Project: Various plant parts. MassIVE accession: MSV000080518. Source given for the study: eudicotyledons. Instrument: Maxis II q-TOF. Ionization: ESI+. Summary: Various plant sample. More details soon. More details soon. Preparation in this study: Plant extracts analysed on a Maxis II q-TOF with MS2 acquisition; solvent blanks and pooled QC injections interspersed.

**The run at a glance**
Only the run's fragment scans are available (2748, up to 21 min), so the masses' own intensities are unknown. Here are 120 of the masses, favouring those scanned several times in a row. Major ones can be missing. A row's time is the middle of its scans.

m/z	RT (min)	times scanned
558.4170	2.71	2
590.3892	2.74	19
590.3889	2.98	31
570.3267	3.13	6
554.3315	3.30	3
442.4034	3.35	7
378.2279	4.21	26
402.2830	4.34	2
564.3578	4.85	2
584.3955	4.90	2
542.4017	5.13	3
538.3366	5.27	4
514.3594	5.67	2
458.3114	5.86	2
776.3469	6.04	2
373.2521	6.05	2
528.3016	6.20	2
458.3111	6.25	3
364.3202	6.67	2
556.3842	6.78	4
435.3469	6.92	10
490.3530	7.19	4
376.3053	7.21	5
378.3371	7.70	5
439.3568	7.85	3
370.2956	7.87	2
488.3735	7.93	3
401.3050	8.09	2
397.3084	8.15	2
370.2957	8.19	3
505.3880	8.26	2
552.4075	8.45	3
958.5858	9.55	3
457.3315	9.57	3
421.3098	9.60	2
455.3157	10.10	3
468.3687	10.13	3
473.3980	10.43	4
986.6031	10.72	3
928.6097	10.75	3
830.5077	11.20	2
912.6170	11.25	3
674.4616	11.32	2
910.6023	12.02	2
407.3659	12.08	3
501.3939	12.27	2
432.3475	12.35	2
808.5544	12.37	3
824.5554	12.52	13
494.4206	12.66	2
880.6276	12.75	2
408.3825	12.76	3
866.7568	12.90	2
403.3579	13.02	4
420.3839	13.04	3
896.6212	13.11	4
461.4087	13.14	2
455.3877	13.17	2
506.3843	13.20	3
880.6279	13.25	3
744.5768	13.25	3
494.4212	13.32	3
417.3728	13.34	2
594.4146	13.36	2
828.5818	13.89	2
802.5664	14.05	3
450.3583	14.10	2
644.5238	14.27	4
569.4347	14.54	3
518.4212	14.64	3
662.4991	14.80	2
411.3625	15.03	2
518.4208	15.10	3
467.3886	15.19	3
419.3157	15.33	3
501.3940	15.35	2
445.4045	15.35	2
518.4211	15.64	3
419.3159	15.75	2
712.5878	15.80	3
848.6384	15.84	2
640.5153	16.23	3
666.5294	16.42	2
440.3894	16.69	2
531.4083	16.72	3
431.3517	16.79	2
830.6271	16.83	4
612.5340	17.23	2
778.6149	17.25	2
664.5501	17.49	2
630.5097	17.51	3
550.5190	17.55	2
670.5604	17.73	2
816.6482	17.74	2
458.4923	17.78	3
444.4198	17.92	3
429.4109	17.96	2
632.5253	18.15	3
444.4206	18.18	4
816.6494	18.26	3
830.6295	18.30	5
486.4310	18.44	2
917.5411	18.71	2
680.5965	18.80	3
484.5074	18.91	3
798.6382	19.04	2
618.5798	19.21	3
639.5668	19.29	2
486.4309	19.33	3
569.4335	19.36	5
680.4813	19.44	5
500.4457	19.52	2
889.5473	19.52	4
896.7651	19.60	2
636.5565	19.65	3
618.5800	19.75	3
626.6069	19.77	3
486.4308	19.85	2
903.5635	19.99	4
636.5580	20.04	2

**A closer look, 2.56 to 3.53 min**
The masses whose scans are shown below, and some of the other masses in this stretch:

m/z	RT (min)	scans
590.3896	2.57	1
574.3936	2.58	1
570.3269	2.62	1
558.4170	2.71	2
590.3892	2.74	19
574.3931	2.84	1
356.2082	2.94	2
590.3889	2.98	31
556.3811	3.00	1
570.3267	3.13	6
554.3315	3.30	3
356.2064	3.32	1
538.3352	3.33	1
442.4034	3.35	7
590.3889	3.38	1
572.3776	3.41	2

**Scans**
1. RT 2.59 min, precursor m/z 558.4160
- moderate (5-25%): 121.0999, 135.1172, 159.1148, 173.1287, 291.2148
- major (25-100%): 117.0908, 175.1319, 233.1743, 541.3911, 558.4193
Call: Losses from the precursor: NH3 to 541.3911. Low-mass fragments fit 173.1287 C8H17N2O2+, 117.0908 C6H13O2+.

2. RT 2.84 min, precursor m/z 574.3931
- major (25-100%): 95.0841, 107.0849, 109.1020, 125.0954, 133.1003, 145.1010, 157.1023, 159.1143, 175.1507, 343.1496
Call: Best ion formula, uncertain: C30H56NO9+. This ion alone may not settle the call.

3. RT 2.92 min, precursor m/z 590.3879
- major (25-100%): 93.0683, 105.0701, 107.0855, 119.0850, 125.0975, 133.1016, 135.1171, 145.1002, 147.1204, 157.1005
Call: Best ion formula, uncertain: C30H56NO10+. Confidence 0.68.

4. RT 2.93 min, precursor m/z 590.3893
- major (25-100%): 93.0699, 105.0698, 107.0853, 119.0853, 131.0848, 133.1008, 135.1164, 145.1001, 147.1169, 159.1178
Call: Assigned product ions: 131.0848 C10H11+, 119.0853 C9H11+, 107.0853 C8H11+, 105.0698 C8H9+, 93.0699 C7H9+. Best ion formula, uncertain: C30H56NO10+. Confidence 0.68.

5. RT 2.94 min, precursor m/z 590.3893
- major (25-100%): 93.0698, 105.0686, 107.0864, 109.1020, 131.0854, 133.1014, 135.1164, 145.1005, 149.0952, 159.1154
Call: Best ion formula, uncertain: C30H56NO10+. Confidence 0.68.

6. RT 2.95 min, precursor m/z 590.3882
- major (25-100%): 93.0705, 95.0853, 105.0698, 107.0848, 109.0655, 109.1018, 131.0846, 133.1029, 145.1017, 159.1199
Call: Peaks explained: 145.1017 C11H13+, 107.0848 C8H11+, 105.0698 C8H9+, 93.0705 C7H9+. Best ion formula, uncertain: C30H56NO10+. Confidence 0.68.

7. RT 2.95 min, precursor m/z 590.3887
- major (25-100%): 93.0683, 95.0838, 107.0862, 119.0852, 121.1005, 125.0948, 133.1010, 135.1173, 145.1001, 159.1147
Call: Best ion formula, uncertain: C30H56NO10+. Confidence 0.68.

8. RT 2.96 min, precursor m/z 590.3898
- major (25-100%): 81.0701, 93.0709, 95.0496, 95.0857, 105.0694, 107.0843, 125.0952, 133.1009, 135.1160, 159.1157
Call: Best ion formula, uncertain: C30H56NO10+. Confidence 0.68.

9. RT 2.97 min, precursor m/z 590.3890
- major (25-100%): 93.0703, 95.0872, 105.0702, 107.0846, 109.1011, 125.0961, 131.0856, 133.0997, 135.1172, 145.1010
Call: Best ion formula, uncertain: C30H56NO10+. Confidence 0.68.

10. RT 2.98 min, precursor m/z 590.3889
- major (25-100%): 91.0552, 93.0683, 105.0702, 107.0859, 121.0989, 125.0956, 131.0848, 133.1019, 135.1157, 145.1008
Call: Best ion formula, uncertain: C30H56NO10+. Confidence 0.68.

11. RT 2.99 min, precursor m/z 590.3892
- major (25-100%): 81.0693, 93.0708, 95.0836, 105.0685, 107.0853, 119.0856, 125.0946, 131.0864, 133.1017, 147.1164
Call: Low-mass fragments fit 119.0856 C9H11+, 107.0853 C8H11+, 81.0693 C6H9+.

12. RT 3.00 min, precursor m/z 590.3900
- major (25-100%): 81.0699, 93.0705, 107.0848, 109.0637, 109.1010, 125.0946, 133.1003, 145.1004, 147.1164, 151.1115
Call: Fragment formulas: 151.1115 C10H15O+, 145.1004 C11H13+, 109.1010 C8H13+, 107.0848 C8H11+, 93.0705 C7H9+, 81.0699 C6H9+. Best ion formula, uncertain: C30H56NO10+. Confidence 0.68.

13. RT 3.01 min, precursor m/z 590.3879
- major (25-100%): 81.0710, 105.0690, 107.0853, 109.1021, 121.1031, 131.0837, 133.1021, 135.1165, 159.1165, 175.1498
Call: Low-mass fragments fit 107.0853 C8H11+.

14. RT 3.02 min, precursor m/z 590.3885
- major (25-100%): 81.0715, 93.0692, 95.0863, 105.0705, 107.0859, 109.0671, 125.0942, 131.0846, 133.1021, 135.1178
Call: Best ion formula, uncertain: C30H56NO10+. Confidence 0.68.

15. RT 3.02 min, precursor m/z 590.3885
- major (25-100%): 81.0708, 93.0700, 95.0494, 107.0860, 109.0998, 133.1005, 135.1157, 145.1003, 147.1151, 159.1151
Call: Low-mass fragments fit 107.0860 C8H11+, 95.0494 C6H7O+, 93.0700 C7H9+.

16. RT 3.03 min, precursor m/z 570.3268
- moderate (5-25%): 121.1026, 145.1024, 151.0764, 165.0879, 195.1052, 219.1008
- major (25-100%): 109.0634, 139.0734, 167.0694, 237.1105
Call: Best ion formula, uncertain: C29H48NO10+.

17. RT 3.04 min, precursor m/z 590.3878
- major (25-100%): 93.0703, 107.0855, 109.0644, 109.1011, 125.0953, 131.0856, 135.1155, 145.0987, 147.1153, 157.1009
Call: Best ion formula, uncertain: C30H56NO10+. Confidence 0.68.

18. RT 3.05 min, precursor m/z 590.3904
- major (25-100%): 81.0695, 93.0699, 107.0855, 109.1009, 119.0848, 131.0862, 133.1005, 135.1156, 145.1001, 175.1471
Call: Best ion formula, uncertain: C30H56NO10+. Confidence 0.51.

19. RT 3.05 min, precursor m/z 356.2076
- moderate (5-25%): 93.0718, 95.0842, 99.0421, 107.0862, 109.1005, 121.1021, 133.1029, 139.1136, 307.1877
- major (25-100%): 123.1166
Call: Best ion formula, uncertain: C18H30NO6+. A better scan would help confirm this. Confidence 0.88.

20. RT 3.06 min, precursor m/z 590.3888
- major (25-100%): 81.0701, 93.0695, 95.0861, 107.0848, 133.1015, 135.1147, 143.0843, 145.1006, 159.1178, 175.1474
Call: Low-mass fragments fit 145.1006 C11H13+, 107.0848 C8H11+, 95.0861 C7H11+, 93.0695 C7H9+, 81.0701 C6H9+.

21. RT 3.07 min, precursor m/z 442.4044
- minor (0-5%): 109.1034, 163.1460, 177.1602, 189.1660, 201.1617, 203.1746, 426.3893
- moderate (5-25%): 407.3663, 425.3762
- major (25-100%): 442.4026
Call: Losses from the precursor: H2O + NH3 to 407.3663. Best ion formula, uncertain: C30H52NO+.

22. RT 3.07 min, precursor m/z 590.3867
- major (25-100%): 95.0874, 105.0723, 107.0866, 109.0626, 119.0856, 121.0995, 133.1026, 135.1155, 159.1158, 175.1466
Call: Low-mass fragments fit 119.0856 C9H11+.

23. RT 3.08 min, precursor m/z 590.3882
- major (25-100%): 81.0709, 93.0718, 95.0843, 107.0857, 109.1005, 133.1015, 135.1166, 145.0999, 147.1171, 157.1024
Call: Low-mass fragments fit 109.1005 C8H13+, 107.0857 C8H11+.

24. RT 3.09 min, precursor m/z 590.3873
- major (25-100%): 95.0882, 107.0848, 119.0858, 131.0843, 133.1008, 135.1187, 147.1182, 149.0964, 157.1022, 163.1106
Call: Low-mass fragments fit 149.0964 C10H13O+, 119.0858 C9H11+, 107.0848 C8H11+.

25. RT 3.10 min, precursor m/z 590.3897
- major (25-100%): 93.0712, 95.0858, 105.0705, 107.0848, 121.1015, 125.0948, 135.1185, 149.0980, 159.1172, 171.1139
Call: Low-mass fragments fit 107.0848 C8H11+, 105.0705 C8H9+, 95.0858 C7H11+.

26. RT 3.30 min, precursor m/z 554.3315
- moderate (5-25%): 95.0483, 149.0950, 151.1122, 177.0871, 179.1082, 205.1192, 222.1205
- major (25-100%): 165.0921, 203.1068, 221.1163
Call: Low-mass fragments fit 151.1122 C10H15O+.

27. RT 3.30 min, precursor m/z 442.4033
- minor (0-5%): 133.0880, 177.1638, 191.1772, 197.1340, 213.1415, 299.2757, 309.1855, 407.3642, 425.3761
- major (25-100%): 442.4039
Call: Losses from the precursor: NH3 to 425.3761. Best ion formula, uncertain: C30H52NO+.

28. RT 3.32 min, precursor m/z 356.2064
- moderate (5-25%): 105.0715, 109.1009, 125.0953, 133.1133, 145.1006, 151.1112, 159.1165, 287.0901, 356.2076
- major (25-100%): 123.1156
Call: Best ion formula, uncertain: C18H30NO6+.

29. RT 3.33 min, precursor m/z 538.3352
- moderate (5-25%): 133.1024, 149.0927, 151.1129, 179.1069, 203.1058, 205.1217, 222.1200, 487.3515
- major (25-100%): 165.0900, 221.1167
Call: No annotation.

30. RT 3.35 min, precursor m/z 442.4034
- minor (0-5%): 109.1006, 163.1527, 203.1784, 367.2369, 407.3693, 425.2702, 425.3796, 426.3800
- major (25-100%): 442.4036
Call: Ion formula C30H52NO+; adduct and structure open. Confidence 0.92.

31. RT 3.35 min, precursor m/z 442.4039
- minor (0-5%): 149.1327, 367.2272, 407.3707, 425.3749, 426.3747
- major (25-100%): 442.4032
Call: Best ion formula, uncertain: C30H52NO+.

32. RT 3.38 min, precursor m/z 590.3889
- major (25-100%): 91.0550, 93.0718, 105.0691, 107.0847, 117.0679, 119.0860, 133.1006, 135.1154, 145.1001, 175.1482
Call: Low-mass fragments fit 119.0860 C9H11+, 105.0691 C8H9+.

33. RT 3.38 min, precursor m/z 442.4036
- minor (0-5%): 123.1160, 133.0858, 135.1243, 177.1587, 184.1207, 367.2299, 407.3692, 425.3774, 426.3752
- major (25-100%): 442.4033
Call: Losses from the precursor: NH3 to 425.3774. Best ion formula, uncertain: C30H52NO+.

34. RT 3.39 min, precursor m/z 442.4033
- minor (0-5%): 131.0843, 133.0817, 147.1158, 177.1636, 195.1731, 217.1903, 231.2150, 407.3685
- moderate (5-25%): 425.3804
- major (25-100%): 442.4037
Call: Best ion formula, uncertain: C30H52NO+.

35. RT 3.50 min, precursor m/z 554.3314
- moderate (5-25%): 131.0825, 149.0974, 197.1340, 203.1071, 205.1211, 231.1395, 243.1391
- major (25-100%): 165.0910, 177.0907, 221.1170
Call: Unknown.

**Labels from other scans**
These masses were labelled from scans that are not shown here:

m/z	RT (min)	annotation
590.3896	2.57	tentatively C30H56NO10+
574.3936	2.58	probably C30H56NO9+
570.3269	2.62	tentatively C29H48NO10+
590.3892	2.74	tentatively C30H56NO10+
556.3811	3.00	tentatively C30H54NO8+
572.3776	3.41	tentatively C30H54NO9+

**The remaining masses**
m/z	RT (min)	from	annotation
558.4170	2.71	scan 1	no label
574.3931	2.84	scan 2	tentatively C30H56NO9+
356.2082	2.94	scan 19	tentatively C18H30NO6+
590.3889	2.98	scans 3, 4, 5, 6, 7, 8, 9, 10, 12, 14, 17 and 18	tentatively C30H56NO10+
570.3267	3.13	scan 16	tentatively C29H48NO10+
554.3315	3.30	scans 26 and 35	no label
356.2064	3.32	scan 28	tentatively C18H30NO6+
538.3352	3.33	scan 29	no label
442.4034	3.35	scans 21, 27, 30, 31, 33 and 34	tentatively C30H52NO+
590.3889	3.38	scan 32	no label